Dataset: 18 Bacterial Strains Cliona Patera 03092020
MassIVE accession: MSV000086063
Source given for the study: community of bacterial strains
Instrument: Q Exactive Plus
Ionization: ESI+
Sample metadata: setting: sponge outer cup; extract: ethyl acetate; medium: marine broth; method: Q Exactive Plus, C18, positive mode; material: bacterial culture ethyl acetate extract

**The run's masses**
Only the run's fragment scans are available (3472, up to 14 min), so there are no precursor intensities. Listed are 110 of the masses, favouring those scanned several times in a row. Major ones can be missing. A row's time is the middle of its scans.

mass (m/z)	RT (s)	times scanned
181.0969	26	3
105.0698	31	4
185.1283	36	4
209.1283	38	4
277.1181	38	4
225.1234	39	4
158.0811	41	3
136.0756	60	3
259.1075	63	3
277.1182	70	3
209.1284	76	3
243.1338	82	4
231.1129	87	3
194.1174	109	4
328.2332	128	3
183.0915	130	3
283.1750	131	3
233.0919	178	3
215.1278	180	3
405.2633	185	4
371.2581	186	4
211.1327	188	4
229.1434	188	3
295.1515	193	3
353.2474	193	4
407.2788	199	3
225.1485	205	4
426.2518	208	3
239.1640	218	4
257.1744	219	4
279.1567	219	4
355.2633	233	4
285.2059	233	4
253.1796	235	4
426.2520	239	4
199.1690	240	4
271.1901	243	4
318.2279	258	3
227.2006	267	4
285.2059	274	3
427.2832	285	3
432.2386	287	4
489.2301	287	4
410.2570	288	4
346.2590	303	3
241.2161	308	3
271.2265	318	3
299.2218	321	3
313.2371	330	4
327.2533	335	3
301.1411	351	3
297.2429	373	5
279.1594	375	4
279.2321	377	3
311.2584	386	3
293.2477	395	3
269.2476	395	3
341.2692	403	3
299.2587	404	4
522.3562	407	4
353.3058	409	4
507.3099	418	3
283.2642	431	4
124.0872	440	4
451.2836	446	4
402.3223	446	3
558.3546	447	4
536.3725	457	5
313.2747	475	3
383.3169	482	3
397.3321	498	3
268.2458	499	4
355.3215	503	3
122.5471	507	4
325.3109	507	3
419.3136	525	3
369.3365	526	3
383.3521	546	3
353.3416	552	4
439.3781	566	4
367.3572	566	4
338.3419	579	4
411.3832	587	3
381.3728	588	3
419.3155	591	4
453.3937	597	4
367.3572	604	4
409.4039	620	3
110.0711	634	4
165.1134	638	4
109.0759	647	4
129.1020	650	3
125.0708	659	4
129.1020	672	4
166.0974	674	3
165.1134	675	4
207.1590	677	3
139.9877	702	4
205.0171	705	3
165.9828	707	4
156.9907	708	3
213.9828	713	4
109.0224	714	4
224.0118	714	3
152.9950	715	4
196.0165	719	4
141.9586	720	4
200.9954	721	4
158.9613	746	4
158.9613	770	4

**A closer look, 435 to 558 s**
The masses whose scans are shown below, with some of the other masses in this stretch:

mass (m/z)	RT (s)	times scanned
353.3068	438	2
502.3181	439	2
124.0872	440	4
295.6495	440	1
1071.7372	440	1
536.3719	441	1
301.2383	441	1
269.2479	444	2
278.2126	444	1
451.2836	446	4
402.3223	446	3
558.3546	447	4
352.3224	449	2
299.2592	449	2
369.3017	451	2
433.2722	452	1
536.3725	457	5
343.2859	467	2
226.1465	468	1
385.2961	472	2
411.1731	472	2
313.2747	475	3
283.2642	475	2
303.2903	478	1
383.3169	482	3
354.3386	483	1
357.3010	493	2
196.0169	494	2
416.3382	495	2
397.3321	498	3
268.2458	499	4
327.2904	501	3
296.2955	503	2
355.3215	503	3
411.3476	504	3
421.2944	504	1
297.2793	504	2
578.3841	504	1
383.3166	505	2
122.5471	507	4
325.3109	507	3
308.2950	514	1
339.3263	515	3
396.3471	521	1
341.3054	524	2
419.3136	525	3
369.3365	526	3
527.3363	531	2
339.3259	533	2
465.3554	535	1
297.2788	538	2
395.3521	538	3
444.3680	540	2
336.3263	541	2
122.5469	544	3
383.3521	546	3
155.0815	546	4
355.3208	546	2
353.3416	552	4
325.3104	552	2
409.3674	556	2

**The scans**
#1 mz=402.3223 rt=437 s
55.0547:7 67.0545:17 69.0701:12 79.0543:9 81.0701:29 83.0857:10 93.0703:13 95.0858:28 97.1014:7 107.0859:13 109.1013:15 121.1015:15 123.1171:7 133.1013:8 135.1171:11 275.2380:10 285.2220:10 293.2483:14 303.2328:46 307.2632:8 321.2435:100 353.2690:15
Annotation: C22H44NO5+; most likely C22H40O5 as [M+NH4]+. No structure assigned.
Peak formulas, by exact mass: 55.0547: C4H7+ | 67.0545: C5H7+ | 69.0701: C5H9+ | 79.0543: C6H7+ | 81.0701: C6H9+ | 83.0857: C6H11+ | 93.0703: C7H9+ | 95.0858: C7H11+ | 97.1014: C7H13+ | 107.0859: C8H11+ | 109.1013: C8H13+ | 123.1171: C9H15+ | 133.1013: C10H13+ | 135.1171: C10H15+ | 275.2380: C19H31O+ | 285.2220: C20H29O+ | 293.2483: C19H33O2+ | 303.2328: C20H31O2+ | 307.2632: C20H35O2+ | 321.2435: C20H33O3+ | 353.2690: C21H37O4+

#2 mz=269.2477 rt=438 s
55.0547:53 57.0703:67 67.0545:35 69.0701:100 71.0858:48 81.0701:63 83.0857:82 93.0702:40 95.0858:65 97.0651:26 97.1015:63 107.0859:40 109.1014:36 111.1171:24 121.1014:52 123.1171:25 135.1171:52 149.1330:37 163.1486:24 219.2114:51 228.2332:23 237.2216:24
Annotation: The ion is C17H33O2+. Likely class: Fatty Acyls.
Structure candidates for C17H34O3 [M+H-H2O]+, most likely first: methyl 7-hydroxyhexadecanoate, CCCCCCCCCC(O)CCCCCC(=O)OC (0.07) | methyl 10-hydroxyhexadecanoate, CCCCCCC(O)CCCCCCCCC(=O)OC (0.07) | methyl 8-hydroxyhexadecanoate, CCCCCCCCC(O)CCCCCCC(=O)OC (0.06) | methyl 6-hydroxyhexadecanoate, CCCCCCCCCCC(O)CCCCC(=O)OC (0.05) | methyl 9-hydroxyhexadecanoate, CCCCCCCC(O)CCCCCCCC(=O)OC (0.03) | other (0.72)
Peak formulas, by exact mass: 55.0547: C4H7+ | 57.0703: C4H9+ | 67.0545: C5H7+ | 69.0701: C5H9+ | 71.0858: C5H11+ | 81.0701: C6H9+ | 83.0857: C6H11+ | 93.0702: C7H9+ | 95.0858: C7H11+ | 97.0651: C6H9O+ | 97.1015: C7H13+ | 107.0859: C8H11+ | 109.1014: C8H13+ | 111.1171: C8H15+ | 123.1171: C9H15+ | 135.1171: C10H15+ | 219.2114: C16H27+ | 237.2216: C16H29O+ loss of CH4O

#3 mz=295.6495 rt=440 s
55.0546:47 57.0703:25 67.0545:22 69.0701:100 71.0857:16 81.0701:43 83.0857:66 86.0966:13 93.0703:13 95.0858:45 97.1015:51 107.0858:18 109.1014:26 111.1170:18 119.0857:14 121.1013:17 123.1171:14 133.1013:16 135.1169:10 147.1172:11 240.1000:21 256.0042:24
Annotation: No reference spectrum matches. No confident formula. Low-mass fragments fit 95.0858 C7H11+, 93.0703 C7H9+, 86.0966 C5H12N+, 83.0857 C6H11+, 81.0701 C6H9+, 71.0857 C5H11+, 69.0701 C5H9+, 67.0545 C5H7+, 57.0703 C4H9+, 55.0546 C4H7+.

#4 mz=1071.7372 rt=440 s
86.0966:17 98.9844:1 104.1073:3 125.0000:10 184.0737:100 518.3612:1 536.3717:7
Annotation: Likely the lipid LPC 19:1 (C27H54NO7P, [2M+H]+). This ion alone may not settle the call.
Peak formulas, by exact mass: 86.0966: C5H12N+ | 125.0000: C2H6O4P+ | 184.0737: C5H15NO4P+

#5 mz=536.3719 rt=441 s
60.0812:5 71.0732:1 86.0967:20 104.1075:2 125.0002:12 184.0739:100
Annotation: Comes out with scan 4, and together they fit one molecule, C27H54NO7P, as [2M+H]+ there and [M+H]+ here. lysophosphatidylcholine; LPC 19:1; C27H54NO7P; [M+H]+. Double-bond position and branching are not determined.
Peak formulas, by exact mass: 60.0812: C3H10N+ | 86.0967: C5H12N+ | 125.0002: C2H6O4P+ | 184.0739: C5H15NO4P+

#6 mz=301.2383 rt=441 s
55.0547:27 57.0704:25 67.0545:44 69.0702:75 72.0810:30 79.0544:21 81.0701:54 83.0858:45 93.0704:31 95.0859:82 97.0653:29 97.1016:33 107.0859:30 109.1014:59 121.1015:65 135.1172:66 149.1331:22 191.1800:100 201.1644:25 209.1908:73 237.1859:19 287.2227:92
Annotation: C17H33O4+; most likely C17H32O4 as [M+H]+. No structure assigned.
Structure candidates for C17H32O4 [M+H]+, most likely first: Dimethyl Pentadecanedioate, COC(=O)CCCCCCCCCCCCCC(=O)OC (0.15) | other (0.85)
Peak formulas, by exact mass: 55.0547: C4H7+ | 57.0704: C4H9+ | 67.0545: C5H7+ | 69.0702: C5H9+ | 79.0544: C6H7+ | 81.0701: C6H9+ | 83.0858: C6H11+ | 93.0704: C7H9+ | 95.0859: C7H11+ | 97.0653: C6H9O+ | 97.1016: C7H13+ | 107.0859: C8H11+ | 109.1014: C8H13+ | 135.1172: C10H15+ | 149.1331: C11H17+ | 191.1800: C14H23+ | 201.1644: C15H21+ | 209.1908: C14H25O+ loss of C3H8O3 | 237.1859: C15H25O2+ | 287.2227: C16H31O4+ loss of CH2

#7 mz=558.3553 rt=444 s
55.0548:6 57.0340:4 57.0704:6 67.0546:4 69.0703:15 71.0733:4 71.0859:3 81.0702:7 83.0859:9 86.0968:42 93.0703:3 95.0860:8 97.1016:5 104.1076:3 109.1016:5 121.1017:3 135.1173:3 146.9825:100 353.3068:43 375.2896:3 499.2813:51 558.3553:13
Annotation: C27H54NNaO7P+; most likely C27H54NO7P as [M+Na]+. No structure assigned. Likely class: Glycerophospholipids.
Peak formulas, by exact mass: 55.0548: C4H7+ | 57.0340: C3H5O+ | 57.0704: C4H9+ | 67.0546: C5H7+ | 69.0703: C5H9+ | 81.0702: C6H9+ | 83.0859: C6H11+ | 86.0968: C5H12N+ | 95.0860: C7H11+ | 97.1016: C7H13+ | 109.1016: C8H13+ | 146.9825: C2H5NaO4P+ | 353.3068: C22H41O3+ | 499.2813: C24H45NaO7P+ loss of C3H9N | 558.3553: C27H54NNaO7P+ (precursor)

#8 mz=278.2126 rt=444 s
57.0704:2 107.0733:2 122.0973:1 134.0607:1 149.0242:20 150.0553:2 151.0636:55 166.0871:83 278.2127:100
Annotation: Level 2: 2-Ethylhexyl 4-(dimethylamino)benzoate | C17H27NO2 | [M+H]+ | C(C)CCC(CC)COC(=O)c1ccc(N(C)C)cc1 The spectrum does not separate it from Terbucarb (CNC(=O)Oc1c(C(C)(C)C)cc(C)cc1C(C)(C)C).
Peak formulas, by exact mass: 122.0973: C8H12N+ | 150.0553: C8H8NO2+ | 151.0636: C8H9NO2+• | 166.0871: C9H12NO2+ | 278.2127: C17H28NO2+ (precursor)

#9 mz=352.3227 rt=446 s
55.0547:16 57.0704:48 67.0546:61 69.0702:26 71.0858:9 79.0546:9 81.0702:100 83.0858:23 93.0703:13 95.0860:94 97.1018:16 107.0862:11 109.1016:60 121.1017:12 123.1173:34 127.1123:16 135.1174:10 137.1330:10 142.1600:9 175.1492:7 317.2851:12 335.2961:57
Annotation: The ion is C22H42NO2+. May be an in-source fragment.
Peak formulas, by exact mass: 55.0547: C4H7+ | 57.0704: C4H9+ | 67.0546: C5H7+ | 69.0702: C5H9+ | 71.0858: C5H11+ | 79.0546: C6H7+ | 81.0702: C6H9+ | 83.0858: C6H11+ | 93.0703: C7H9+ | 95.0860: C7H11+ | 97.1018: C7H13+ | 107.0862: C8H11+ | 109.1016: C8H13+ | 123.1173: C9H15+ | 127.1123: C8H15O+ | 135.1174: C10H15+ | 137.1330: C10H17+ | 175.1492: C13H19+ | 317.2851: C22H37O+ loss of H2O + NH3 | 335.2961: C22H39O2+ loss of NH3

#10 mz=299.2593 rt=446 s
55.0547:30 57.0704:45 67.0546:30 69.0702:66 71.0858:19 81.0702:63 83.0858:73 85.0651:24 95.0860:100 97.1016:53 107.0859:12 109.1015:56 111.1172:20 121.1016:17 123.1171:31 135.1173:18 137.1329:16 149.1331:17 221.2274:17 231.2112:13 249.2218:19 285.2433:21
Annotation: The ion is C18H35O3+.
Peak formulas, by exact mass: 55.0547: C4H7+ | 57.0704: C4H9+ | 67.0546: C5H7+ | 69.0702: C5H9+ | 71.0858: C5H11+ | 81.0702: C6H9+ | 83.0858: C6H11+ | 85.0651: C5H9O+ | 95.0860: C7H11+ | 97.1016: C7H13+ | 107.0859: C8H11+ | 109.1015: C8H13+ | 111.1172: C8H15+ | 123.1171: C9H15+ | 135.1173: C10H15+ | 137.1329: C10H17+ | 149.1331: C11H17+ | 221.2274: C16H29+ loss of C2H6O3 | 231.2112: C17H27+ | 249.2218: C17H29O+ | 285.2433: C17H33O3+ loss of CH2

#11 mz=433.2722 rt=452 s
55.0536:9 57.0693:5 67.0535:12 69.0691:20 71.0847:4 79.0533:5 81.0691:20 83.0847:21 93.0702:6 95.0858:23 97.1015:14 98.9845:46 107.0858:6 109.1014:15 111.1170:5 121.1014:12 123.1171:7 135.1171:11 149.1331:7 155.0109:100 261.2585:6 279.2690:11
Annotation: Tentative composition C22H42O6P+.
Peak formulas, by exact mass: 55.0536: C4H7+ | 57.0693: C4H9+ | 67.0535: C5H7+ | 69.0691: C5H9+ | 71.0847: C5H11+ | 79.0533: C6H7+ | 81.0691: C6H9+ | 83.0847: C6H11+ | 93.0702: C7H9+ | 95.0858: C7H11+ | 97.1015: C7H13+ | 98.9845: H4O4P+ | 107.0858: C8H11+ | 109.1014: C8H13+ | 111.1170: C8H15+ | 123.1171: C9H15+ | 135.1171: C10H15+ | 149.1331: C11H17+ | 155.0109: C3H8O5P+ | 261.2585: C19H33+ | 279.2690: C19H35O+

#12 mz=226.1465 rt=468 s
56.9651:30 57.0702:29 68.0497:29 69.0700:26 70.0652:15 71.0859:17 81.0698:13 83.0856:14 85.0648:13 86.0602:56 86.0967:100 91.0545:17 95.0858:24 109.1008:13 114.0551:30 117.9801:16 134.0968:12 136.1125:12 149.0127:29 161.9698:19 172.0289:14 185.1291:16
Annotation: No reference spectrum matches. No confident formula.

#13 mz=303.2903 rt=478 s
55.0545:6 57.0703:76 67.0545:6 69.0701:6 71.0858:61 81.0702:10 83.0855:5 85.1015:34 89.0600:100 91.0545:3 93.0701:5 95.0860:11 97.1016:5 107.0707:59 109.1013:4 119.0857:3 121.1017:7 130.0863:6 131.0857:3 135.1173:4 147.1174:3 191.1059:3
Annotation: Tentatively 2-(2-tetradecoxyethoxy)ethanol, CCCCCCCCCCCCCCOCCOCCO or a related isomer (C18H38O3, [M+H]+).
Peak formulas, by exact mass: 55.0545: C4H7+ | 57.0703: C4H9+ | 67.0545: C5H7+ | 69.0701: C5H9+ | 71.0858: C5H11+ | 81.0702: C6H9+ | 83.0855: C6H11+ | 85.1015: C6H13+ | 93.0701: C7H9+ | 95.0860: C7H11+ | 97.1016: C7H13+ | 107.0707: C4H11O3+ | 109.1013: C8H13+

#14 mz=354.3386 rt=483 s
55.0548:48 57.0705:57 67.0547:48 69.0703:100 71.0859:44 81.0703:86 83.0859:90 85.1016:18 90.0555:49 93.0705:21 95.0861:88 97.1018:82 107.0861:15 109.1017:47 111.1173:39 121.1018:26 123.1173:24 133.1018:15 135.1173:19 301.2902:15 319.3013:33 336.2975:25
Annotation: Tentative composition C22H44NO2+. A better scan would help confirm this.
Peak formulas, by exact mass: 55.0548: C4H7+ | 57.0705: C4H9+ | 67.0547: C5H7+ | 69.0703: C5H9+ | 71.0859: C5H11+ | 81.0703: C6H9+ | 83.0859: C6H11+ | 85.1016: C6H13+ | 90.0555: C3H8NO2+ | 93.0705: C7H9+ | 95.0861: C7H11+ | 97.1018: C7H13+ | 107.0861: C8H11+ | 109.1017: C8H13+ | 111.1173: C8H15+ | 123.1173: C9H15+ | 133.1018: C10H13+ | 135.1173: C10H15+ | 301.2902: C22H37+ loss of 2 H2O + NH3 | 319.3013: C22H39O+ loss of H2O + NH3

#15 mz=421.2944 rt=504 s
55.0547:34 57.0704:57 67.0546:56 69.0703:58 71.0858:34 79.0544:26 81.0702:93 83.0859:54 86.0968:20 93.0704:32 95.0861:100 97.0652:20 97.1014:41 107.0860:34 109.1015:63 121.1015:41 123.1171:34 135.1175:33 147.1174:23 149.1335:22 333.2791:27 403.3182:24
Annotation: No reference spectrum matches. No confident formula. Low-mass fragments fit 147.1174 C11H15+, 135.1175 C10H15+, 123.1171 C9H15+, 109.1015 C8H13+, 107.0860 C8H11+, 97.1014 C7H13+, 97.0652 C6H9O+, 95.0861 C7H11+, 93.0704 C7H9+, 86.0968 C5H12N+, 83.0859 C6H11+, 81.0702 C6H9+, 79.0544 C6H7+, 71.0858 C5H11+, 69.0703 C5H9+, 67.0546 C5H7+, 57.0704 C4H9+, 55.0547 C4H7+. Often a marker: 86.0968 (leucine or isoleucine immonium); isomers are possible.

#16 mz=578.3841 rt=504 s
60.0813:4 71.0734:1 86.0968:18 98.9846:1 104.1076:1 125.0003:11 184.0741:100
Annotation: C29H57NO8P+; most likely C29H56NO8P as [M+H]+. No structure assigned.
Peak formulas, by exact mass: 86.0968: C5H12N+ | 125.0003: C2H6O4P+ | 184.0741: C5H15NO4P+

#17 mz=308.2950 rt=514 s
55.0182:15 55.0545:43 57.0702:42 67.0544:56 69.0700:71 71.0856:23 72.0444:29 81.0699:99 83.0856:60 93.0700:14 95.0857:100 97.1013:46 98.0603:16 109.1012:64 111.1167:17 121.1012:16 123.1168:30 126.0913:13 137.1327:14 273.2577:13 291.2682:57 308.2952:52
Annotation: A weak lead: FA 20:2 amide, C20H37NO, [M+H]+.
Peak formulas, by exact mass: 55.0182: C3H3O+ | 55.0545: C4H7+ | 57.0702: C4H9+ | 67.0544: C5H7+ | 69.0700: C5H9+ | 71.0856: C5H11+ | 72.0444: C3H6NO+ | 81.0699: C6H9+ | 83.0856: C6H11+ | 93.0700: C7H9+ | 95.0857: C7H11+ | 97.1013: C7H13+ | 98.0603: C5H8NO+ | 109.1012: C8H13+ | 111.1167: C8H15+ | 123.1168: C9H15+ | 126.0913: C7H12NO+ | 137.1327: C10H17+ | 273.2577: C20H33+ loss of H2O + NH3 | 291.2682: C20H35O+ loss of NH3 | 308.2952: C20H38NO+ (precursor)

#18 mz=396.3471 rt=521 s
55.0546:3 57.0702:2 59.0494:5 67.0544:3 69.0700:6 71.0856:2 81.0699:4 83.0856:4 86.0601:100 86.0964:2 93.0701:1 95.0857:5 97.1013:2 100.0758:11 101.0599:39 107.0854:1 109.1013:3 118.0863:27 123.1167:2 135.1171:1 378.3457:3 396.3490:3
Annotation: Likely the lipid FA 18:1 amide of aminocaproic acid (C24H45NO3, [M+H]+).
Peak formulas, by exact mass: 59.0494: C3H7O+ | 69.0700: C5H9+ | 81.0699: C6H9+ | 86.0601: C4H8NO+ | 95.0857: C7H11+ | 100.0758: C5H10NO+ | 101.0599: C5H9O2+ | 118.0863: C5H12NO2+ | 396.3490: C24H46NO3+ (precursor)

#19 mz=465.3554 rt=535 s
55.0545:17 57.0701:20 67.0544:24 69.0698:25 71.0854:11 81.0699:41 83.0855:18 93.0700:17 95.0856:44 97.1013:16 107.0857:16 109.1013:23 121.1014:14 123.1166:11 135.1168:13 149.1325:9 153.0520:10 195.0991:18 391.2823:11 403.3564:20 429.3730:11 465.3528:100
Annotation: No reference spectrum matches. No confident formula. Low-mass fragments fit 149.1325 C11H17+, 135.1168 C10H15+, 123.1166 C9H15+, 109.1013 C8H13+, 107.0857 C8H11+, 97.1013 C7H13+, 95.0856 C7H11+, 93.0700 C7H9+, 83.0855 C6H11+, 81.0699 C6H9+, 71.0854 C5H11+, 69.0698 C5H9+, 67.0544 C5H7+, 57.0701 C4H9+, 55.0545 C4H7+.

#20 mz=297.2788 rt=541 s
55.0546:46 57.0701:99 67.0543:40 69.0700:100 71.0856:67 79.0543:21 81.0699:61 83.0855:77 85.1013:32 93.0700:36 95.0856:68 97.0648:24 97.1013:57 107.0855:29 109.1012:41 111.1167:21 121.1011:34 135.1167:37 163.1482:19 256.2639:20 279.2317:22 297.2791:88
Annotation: A weak lead: FA 18:1 methyl ester, C19H36O2, [M+H]+.
Peak formulas, by exact mass: 55.0546: C4H7+ | 57.0701: C4H9+ | 67.0543: C5H7+ | 69.0700: C5H9+ | 71.0856: C5H11+ | 79.0543: C6H7+ | 81.0699: C6H9+ | 83.0855: C6H11+ | 85.1013: C6H13+ | 93.0700: C7H9+ | 95.0856: C7H11+ | 97.0648: C6H9O+ | 97.1013: C7H13+ | 107.0855: C8H11+ | 109.1012: C8H13+ | 111.1167: C8H15+ | 135.1167: C10H15+ | 163.1482: C12H19+ | 297.2791: C19H37O2+ (precursor)

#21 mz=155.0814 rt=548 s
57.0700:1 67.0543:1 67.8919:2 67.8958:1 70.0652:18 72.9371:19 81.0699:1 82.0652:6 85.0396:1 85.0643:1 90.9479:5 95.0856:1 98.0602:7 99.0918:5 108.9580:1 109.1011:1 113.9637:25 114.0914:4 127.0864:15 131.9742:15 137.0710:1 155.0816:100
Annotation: The ion is C7H11N2O2+. May be an in-source fragment.

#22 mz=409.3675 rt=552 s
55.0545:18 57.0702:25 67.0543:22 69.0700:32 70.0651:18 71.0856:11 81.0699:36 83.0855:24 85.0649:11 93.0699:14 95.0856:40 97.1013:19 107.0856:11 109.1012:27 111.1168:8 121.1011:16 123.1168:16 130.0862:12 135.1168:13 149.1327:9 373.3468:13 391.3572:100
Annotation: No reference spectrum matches. No confident formula. Neutral losses: H2O to 391.3572, 2 H2O to 373.3468. Low-mass fragments fit 149.1327 C11H17+, 135.1168 C10H15+, 123.1168 C9H15+, 111.1168 C8H15+, 109.1012 C8H13+, 107.0856 C8H11+, 97.1013 C7H13+, 95.0856 C7H11+, 93.0699 C7H9+, 85.0649 C5H9O+, 83.0855 C6H11+, 81.0699 C6H9+, 71.0856 C5H11+, 70.0651 C4H8N+, 69.0700 C5H9+, 67.0543 C5H7+, 57.0702 C4H9+, 55.0545 C4H7+. Often a marker: 70.0651 (proline immonium); isomers are possible.

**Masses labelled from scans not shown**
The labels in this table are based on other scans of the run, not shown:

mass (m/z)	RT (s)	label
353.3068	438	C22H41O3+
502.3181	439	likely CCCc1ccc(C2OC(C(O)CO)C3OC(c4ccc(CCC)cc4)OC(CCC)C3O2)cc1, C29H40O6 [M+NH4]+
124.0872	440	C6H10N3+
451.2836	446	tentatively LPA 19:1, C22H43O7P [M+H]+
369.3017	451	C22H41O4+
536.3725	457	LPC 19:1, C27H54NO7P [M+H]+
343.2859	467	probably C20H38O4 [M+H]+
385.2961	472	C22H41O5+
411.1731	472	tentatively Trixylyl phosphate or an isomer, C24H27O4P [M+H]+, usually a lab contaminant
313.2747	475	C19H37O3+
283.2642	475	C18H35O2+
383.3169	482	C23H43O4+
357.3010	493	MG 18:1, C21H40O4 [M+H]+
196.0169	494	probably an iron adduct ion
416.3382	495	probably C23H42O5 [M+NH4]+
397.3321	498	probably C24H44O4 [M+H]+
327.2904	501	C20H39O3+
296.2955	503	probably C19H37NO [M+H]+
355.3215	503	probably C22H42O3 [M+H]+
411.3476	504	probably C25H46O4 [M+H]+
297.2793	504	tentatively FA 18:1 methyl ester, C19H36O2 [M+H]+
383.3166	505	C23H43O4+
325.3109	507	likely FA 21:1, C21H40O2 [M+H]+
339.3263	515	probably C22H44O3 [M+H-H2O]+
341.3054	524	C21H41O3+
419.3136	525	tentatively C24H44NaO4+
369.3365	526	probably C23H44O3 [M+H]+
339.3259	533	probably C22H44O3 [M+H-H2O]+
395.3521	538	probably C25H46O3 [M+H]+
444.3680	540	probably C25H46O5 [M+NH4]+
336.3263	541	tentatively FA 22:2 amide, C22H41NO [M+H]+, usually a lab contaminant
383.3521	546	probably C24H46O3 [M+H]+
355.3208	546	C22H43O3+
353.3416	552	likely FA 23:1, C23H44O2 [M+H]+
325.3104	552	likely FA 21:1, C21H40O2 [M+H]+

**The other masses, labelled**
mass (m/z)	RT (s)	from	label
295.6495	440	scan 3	no label
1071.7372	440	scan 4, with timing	probably [2M+H]+ of the molecule that gives 536.3719 (LPC 19:1)
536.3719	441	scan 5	LPC 19:1, C27H54NO7P [M+H]+
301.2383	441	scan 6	probably C17H32O4 [M+H]+
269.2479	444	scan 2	C17H33O2+
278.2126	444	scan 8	putatively 2-Ethylhexyl 4-(dimethylamino)benzoate or an isomer, C17H27NO2 [M+H]+
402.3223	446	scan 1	probably C22H40O5 [M+NH4]+
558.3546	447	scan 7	probably C27H54NO7P [M+Na]+
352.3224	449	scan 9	C22H42NO2+
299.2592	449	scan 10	C18H35O3+
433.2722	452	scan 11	tentatively C22H42O6P+
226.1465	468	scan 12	no label
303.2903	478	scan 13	tentatively 2-(2-tetradecoxyethoxy)ethanol or an isomer, C18H38O3 [M+H]+, usually a lab contaminant
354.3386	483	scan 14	tentatively C22H44NO2+
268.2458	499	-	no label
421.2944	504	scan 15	no label
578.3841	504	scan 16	probably C29H56NO8P [M+H]+
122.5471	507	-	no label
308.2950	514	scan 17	tentatively FA 20:2 amide, C20H37NO [M+H]+
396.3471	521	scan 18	likely FA 18:1 amide of aminocaproic acid, C24H45NO3 [M+H]+, usually a lab contaminant
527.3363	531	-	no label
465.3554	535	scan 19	no label
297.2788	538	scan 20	tentatively FA 18:1 methyl ester, C19H36O2 [M+H]+
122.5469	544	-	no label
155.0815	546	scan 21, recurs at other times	probably C7H11N2O2+ (perhaps background, or a peak's tail)
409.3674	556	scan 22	no label

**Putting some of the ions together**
- At 441 s, 2 masses probably come from one molecule, LPC 19:1 (C27H54NO7P): 536.3719 [M+H]+ and 1071.7372 [2M+H]+.